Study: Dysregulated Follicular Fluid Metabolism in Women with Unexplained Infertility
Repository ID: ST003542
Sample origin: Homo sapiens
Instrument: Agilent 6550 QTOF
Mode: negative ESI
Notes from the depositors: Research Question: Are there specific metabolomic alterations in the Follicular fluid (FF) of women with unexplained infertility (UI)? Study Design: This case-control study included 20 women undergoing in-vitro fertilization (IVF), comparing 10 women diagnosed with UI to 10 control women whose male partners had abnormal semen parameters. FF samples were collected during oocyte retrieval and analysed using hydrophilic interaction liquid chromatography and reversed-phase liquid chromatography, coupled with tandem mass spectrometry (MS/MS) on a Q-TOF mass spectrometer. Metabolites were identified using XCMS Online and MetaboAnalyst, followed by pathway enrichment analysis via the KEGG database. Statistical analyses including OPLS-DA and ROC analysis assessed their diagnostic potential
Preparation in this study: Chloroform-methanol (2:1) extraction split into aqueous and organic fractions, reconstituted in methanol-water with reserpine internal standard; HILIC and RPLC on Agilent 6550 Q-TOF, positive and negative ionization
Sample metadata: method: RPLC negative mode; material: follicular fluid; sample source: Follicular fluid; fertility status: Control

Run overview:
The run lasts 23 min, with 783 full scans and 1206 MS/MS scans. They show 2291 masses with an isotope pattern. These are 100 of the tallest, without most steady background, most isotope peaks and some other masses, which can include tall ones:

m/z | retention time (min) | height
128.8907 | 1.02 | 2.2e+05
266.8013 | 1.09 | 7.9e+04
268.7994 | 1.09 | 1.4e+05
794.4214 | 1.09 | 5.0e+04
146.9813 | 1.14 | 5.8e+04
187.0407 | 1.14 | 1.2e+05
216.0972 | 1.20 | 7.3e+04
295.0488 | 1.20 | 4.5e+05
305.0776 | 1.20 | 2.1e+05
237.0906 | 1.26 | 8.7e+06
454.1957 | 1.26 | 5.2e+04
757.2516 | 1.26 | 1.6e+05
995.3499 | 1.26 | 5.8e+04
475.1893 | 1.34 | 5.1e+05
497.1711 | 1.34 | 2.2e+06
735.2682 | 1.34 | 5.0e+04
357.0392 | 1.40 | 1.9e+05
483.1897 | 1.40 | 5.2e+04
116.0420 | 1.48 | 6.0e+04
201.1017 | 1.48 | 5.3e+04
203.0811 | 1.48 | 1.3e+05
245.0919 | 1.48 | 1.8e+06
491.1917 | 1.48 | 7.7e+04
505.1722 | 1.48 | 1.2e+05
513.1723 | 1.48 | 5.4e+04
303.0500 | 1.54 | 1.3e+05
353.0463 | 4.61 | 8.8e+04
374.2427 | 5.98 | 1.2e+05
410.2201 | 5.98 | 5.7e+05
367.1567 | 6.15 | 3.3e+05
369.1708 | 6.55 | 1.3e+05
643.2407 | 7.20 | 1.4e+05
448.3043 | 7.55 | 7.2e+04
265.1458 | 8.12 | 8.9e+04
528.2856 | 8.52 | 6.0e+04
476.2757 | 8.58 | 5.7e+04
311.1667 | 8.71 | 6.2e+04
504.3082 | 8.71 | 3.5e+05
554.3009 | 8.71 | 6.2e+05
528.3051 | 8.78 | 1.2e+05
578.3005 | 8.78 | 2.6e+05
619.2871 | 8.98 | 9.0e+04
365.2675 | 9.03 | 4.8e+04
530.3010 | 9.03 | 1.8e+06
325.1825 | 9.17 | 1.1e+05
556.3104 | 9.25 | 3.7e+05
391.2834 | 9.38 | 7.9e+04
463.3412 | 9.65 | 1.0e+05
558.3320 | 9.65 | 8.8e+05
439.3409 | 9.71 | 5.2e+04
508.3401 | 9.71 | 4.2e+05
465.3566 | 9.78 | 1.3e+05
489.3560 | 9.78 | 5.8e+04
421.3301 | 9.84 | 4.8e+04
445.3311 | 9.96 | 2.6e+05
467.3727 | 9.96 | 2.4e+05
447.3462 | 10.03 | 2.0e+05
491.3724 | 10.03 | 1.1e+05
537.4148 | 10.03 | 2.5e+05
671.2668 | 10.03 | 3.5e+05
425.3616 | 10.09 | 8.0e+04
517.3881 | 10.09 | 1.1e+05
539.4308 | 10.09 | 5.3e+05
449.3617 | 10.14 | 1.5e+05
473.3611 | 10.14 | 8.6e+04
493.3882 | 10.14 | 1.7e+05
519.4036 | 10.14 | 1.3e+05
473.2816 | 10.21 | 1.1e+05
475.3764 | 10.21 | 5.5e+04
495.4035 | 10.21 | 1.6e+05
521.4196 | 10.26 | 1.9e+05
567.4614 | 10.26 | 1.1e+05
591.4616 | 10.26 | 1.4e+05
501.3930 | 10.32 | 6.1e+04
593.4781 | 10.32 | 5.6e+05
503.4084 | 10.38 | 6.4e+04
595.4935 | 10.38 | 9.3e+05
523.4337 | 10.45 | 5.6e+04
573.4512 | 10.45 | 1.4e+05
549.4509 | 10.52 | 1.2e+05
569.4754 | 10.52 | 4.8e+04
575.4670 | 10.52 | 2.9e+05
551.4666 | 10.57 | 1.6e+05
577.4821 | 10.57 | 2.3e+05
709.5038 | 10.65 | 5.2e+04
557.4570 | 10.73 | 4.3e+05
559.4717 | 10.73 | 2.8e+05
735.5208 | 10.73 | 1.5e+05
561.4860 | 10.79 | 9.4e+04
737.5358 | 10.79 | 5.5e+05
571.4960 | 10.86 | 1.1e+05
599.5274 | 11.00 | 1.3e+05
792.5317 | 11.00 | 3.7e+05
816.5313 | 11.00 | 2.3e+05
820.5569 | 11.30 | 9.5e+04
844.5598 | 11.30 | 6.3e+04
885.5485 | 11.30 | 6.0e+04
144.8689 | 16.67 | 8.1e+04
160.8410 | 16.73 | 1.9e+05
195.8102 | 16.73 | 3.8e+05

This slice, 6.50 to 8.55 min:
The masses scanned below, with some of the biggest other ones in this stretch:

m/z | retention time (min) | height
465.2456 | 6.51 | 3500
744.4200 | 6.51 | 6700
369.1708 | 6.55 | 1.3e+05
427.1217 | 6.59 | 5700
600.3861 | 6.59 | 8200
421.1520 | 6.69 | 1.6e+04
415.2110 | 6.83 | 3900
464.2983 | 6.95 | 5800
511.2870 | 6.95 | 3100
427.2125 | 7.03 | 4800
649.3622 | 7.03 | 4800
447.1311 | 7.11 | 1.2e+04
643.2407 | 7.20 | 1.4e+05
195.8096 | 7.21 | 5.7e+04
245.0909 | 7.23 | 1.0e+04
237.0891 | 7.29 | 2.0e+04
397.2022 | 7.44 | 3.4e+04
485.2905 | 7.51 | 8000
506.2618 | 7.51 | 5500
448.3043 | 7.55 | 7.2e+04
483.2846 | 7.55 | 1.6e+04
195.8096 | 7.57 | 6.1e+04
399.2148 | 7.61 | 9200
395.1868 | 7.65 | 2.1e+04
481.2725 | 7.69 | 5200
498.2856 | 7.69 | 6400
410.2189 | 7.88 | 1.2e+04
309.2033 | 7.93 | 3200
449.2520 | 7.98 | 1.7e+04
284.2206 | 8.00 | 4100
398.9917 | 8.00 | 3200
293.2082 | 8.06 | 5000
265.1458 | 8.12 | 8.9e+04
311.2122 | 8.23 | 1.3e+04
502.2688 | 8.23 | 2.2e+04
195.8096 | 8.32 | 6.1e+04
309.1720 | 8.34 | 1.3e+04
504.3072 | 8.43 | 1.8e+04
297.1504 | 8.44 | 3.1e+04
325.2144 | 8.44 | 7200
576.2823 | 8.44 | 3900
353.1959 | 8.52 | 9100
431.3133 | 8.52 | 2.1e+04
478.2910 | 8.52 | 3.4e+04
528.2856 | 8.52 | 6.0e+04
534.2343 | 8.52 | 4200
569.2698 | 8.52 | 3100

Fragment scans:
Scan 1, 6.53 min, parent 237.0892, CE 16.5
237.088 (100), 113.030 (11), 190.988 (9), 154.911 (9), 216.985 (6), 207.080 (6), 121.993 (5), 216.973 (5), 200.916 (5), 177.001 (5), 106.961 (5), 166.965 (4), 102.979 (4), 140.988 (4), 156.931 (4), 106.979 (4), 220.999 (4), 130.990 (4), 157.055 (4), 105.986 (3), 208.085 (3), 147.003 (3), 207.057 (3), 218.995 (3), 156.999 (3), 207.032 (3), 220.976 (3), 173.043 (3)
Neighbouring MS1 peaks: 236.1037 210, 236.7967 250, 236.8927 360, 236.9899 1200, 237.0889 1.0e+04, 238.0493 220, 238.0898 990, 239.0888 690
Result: Losses from the precursor: CH2O to 207.080.

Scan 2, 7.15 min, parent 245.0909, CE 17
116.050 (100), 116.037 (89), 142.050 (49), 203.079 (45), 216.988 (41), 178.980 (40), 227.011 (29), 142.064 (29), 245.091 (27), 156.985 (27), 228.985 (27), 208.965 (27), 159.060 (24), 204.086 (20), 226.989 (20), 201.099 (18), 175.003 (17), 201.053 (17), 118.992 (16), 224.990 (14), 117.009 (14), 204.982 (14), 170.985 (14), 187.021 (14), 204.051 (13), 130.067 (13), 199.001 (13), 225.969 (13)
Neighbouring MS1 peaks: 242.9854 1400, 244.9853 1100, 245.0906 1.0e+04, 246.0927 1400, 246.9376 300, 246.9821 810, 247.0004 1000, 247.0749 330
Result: Best ion formula, uncertain: C13H13N2O3-. Much of the strong signal is not assigned to this ion.

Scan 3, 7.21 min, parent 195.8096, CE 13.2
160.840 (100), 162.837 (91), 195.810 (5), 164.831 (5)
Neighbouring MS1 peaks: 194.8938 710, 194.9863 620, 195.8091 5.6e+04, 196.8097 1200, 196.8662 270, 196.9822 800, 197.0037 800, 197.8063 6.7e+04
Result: Likely inorganic or metal-containing ion.

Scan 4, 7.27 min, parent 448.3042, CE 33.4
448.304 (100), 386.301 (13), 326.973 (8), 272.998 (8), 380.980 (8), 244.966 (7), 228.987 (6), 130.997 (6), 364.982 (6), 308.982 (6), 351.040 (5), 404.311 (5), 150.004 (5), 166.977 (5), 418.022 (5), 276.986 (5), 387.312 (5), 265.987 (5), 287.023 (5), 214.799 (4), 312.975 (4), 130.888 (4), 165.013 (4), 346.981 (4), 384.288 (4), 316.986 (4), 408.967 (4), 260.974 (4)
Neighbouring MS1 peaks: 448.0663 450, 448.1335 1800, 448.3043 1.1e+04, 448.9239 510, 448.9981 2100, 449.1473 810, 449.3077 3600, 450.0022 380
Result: Best ion formula, uncertain: C26H42NO5-.

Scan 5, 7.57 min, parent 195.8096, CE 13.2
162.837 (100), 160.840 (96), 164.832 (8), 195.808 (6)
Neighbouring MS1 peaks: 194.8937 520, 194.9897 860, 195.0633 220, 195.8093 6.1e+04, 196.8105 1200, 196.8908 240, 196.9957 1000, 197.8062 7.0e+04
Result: Likely inorganic or metal-containing ion.

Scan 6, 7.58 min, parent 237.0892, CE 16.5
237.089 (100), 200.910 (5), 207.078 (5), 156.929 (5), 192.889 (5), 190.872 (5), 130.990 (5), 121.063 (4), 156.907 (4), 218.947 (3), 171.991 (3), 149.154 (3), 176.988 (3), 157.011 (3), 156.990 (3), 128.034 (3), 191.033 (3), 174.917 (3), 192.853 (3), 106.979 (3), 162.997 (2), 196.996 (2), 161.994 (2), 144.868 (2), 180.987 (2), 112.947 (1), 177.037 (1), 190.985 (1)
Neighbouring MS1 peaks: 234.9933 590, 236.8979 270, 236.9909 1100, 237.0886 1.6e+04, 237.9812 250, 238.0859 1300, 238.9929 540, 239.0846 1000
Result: Losses from the precursor: CH2O to 207.078.

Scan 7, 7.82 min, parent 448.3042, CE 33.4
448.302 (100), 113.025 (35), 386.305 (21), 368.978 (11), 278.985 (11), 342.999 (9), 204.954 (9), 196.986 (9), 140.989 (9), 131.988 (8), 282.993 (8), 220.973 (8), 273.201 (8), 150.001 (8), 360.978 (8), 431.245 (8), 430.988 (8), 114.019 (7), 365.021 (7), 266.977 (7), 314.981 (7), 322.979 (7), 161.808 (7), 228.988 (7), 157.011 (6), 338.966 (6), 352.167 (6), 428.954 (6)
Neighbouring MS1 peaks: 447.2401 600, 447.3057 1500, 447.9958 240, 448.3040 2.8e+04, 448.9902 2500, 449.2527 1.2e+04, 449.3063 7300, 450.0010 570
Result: Best ion formula, uncertain: C26H42NO5-.

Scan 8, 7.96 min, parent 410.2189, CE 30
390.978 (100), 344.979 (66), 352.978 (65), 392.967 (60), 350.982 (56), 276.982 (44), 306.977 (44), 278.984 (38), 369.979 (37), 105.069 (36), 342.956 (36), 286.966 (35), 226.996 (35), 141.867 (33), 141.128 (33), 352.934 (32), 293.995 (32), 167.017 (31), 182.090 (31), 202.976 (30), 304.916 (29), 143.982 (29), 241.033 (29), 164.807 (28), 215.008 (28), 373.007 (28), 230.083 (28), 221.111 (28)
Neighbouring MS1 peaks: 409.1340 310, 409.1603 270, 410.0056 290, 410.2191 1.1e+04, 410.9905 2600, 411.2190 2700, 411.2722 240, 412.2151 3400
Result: Fragments with one fitting formula: 141.128 C9H17O-.

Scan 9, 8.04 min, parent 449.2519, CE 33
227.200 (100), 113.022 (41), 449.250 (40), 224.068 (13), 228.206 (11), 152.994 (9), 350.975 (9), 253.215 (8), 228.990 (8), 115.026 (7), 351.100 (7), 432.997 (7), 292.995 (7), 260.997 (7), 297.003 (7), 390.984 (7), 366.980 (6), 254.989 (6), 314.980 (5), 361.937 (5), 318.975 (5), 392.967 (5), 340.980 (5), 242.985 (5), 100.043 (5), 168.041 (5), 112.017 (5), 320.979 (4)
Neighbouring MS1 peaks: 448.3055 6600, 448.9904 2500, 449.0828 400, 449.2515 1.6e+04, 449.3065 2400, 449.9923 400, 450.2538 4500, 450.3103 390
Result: Best ion formula, uncertain: C25H37O7-.
Assigned peaks:
  224.068 C11H12O5-•
  227.200 C14H27O2-
  253.215 C16H29O2- (C9H8O5 lost)
  449.250 precursor

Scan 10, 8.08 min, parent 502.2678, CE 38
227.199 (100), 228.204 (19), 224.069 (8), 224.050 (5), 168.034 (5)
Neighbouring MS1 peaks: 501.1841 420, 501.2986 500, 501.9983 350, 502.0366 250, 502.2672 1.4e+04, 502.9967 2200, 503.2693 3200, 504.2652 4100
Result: Likely the lipid LPC 14:0 (C22H46NO7P, [M+Cl]-).
Assigned peaks:
  227.199 C14H27O2-

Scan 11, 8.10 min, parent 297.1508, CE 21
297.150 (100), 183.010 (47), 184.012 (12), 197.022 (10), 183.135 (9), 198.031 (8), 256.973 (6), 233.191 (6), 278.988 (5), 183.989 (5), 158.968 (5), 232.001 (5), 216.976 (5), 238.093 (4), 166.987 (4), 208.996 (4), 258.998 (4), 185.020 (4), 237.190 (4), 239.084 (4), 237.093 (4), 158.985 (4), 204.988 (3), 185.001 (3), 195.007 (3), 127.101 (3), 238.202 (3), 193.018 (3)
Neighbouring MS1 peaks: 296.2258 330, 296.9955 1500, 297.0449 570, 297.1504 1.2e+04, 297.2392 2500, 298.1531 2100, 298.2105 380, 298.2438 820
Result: Best ion formula, uncertain: C16H25O3S-.

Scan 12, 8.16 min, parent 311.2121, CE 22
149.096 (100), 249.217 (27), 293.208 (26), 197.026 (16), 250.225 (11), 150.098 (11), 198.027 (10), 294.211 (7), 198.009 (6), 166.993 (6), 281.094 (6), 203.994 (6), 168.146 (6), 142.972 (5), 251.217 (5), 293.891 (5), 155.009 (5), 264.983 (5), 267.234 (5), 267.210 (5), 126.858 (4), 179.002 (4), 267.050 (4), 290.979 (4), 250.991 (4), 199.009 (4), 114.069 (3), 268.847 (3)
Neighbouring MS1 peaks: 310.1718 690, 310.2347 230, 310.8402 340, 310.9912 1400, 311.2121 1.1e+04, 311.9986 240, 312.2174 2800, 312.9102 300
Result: Candidate ion formulas, none certain: C20H27N2O-, score 0.17.

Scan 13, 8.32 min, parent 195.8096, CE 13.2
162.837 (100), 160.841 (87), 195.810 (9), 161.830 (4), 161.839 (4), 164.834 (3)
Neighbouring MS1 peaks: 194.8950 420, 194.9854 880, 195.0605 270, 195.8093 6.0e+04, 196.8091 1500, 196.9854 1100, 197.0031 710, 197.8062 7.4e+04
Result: Likely inorganic or metal-containing ion.

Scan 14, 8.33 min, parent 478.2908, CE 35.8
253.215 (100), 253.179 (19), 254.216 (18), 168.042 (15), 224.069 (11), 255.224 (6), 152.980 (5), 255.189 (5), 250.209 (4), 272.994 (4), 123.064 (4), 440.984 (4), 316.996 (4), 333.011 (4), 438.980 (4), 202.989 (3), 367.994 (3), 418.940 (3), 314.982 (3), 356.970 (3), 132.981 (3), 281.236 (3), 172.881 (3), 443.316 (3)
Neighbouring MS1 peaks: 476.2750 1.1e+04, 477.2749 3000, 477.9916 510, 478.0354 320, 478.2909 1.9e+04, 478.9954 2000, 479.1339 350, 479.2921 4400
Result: Best ion formula, uncertain: C23H45NO7P-.
Assigned peaks:
  168.042 C4H11NO4P-
  253.179 C15H25O3-
  253.215 C16H29O2-

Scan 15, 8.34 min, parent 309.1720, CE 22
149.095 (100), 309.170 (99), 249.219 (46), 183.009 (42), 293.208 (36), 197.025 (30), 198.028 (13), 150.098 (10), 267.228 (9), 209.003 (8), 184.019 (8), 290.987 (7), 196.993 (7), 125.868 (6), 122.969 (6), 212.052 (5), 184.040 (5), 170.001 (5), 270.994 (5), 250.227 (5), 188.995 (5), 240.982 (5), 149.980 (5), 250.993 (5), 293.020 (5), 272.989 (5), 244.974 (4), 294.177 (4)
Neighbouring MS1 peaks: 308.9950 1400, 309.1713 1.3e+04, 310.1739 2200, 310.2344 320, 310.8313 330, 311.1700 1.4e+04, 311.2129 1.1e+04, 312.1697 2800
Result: Best ion formula, uncertain: C14H29O5S-. This scan alone may not settle the call.

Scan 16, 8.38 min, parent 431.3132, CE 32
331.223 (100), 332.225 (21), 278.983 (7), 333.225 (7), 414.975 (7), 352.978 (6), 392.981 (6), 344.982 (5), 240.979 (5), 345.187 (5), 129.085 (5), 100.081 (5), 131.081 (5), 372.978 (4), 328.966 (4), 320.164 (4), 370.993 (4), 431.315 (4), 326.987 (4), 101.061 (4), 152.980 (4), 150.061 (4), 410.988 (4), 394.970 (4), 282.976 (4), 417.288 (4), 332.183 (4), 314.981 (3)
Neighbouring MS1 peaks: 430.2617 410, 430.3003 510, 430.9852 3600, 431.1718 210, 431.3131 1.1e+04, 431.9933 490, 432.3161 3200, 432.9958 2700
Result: Best ion formula, uncertain: C27H43O4-.
Assigned peaks:
  101.061 C5H9O2-
  331.223 C21H31O3- (C6H12O lost)
  431.315 precursor

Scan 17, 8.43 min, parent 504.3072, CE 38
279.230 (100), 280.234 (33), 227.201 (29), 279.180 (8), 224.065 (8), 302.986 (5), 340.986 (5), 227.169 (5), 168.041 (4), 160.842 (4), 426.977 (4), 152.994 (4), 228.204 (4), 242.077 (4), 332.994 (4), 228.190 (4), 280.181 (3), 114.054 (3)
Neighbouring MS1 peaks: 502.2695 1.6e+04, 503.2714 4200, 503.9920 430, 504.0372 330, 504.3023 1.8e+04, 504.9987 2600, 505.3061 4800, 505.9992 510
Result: Ion C25H47NO7P-, likely [M-H]- of C25H48NO7P; structure open. Class: Glycerophospholipids. This scan alone may not settle the call.
Possible structures for C25H48NO7P [M-H]- (probability):
  0.12 CCCCCC=CCC=CCCCCCCCC(=O)OCC(O)COP(=O)(O)OCCN(C)C (in silico)
  0.12 CCCCCC=CCC=CCCCCCCCC(=O)OC(CO)COP(=O)(O)OCCN(C)C
  0.76 something else
Assigned peaks:
  168.041 C4H11NO4P-
  227.201 C14H27O2-
  279.230 C18H31O2-

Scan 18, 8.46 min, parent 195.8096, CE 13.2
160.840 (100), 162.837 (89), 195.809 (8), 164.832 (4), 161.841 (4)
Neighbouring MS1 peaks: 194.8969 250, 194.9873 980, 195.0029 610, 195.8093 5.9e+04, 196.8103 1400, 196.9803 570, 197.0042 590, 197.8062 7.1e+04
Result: Likely inorganic or metal-containing ion.

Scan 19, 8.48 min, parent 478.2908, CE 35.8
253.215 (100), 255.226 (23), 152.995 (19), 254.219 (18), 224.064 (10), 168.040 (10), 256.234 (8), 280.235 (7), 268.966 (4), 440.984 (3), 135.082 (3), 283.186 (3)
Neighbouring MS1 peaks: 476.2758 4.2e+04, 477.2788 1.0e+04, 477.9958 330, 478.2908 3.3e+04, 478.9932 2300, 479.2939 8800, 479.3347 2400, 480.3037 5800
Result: Ion C23H45NO7P-, likely [M-H]- of C23H46NO7P; structure open.
Possible structures for C23H46NO7P [M-H]- (probability):
  0.13 CCCCCCC=CCCCCCCCC(=O)OCC(O)COP(=O)(O)OCCN(C)C (in silico)
  0.87 something else
Assigned peaks:
  152.995 C3H6O5P-
  253.215 C16H29O2-

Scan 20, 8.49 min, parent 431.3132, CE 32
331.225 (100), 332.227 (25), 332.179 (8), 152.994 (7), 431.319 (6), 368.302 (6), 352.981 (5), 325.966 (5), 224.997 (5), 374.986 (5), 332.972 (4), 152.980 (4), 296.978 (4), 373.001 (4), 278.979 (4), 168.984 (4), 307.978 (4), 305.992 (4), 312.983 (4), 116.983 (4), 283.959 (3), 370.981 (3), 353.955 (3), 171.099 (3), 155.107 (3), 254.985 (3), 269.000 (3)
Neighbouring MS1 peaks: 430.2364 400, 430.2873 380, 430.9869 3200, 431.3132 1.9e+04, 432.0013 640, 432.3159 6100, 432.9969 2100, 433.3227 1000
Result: Best ion formula, uncertain: C27H43O4-.
Assigned peaks:
  331.225 C21H31O3- (C6H12O lost)

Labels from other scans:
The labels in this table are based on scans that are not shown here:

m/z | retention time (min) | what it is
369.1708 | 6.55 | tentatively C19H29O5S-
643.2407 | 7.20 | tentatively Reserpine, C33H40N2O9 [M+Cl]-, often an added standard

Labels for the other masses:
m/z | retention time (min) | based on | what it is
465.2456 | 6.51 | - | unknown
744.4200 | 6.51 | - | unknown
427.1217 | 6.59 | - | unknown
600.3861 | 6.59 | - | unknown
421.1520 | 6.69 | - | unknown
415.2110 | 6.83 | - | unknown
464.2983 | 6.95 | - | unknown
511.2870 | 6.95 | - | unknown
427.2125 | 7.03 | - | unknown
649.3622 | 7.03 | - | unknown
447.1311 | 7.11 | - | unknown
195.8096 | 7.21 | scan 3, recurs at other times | probably an inorganic or metal-containing ion (perhaps background, or a peak's tail)
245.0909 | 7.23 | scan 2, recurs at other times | tentatively C13H13N2O3- (the spectrum may be mixed) (perhaps background, or a peak's tail)
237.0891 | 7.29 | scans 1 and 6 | unknown
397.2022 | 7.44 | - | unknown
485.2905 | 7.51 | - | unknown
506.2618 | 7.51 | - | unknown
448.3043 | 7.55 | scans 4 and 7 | tentatively C26H42NO5-
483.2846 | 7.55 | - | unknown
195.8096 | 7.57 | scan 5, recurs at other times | probably an inorganic or metal-containing ion (perhaps background, or a peak's tail)
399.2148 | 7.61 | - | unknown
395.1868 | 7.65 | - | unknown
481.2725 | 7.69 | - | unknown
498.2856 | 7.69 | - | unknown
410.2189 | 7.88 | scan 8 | unknown
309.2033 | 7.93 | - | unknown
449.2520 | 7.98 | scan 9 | tentatively C25H37O7-
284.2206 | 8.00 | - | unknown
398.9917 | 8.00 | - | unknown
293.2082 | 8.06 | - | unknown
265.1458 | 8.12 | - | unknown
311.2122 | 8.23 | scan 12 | unknown
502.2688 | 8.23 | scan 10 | likely LPC 14:0, C22H46NO7P [M+Cl]-
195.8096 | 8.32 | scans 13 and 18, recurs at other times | probably an inorganic or metal-containing ion (perhaps background, or a peak's tail)
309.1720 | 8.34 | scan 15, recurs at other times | tentatively C14H29O5S- (perhaps background, or a peak's tail)
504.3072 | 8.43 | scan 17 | probably C25H48NO7P [M-H]-
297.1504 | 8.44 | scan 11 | tentatively C16H25O3S-
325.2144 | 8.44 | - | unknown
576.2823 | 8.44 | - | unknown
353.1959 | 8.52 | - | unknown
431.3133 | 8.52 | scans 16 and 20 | tentatively C27H43O4-
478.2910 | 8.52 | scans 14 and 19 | probably C23H46NO7P [M-H]-
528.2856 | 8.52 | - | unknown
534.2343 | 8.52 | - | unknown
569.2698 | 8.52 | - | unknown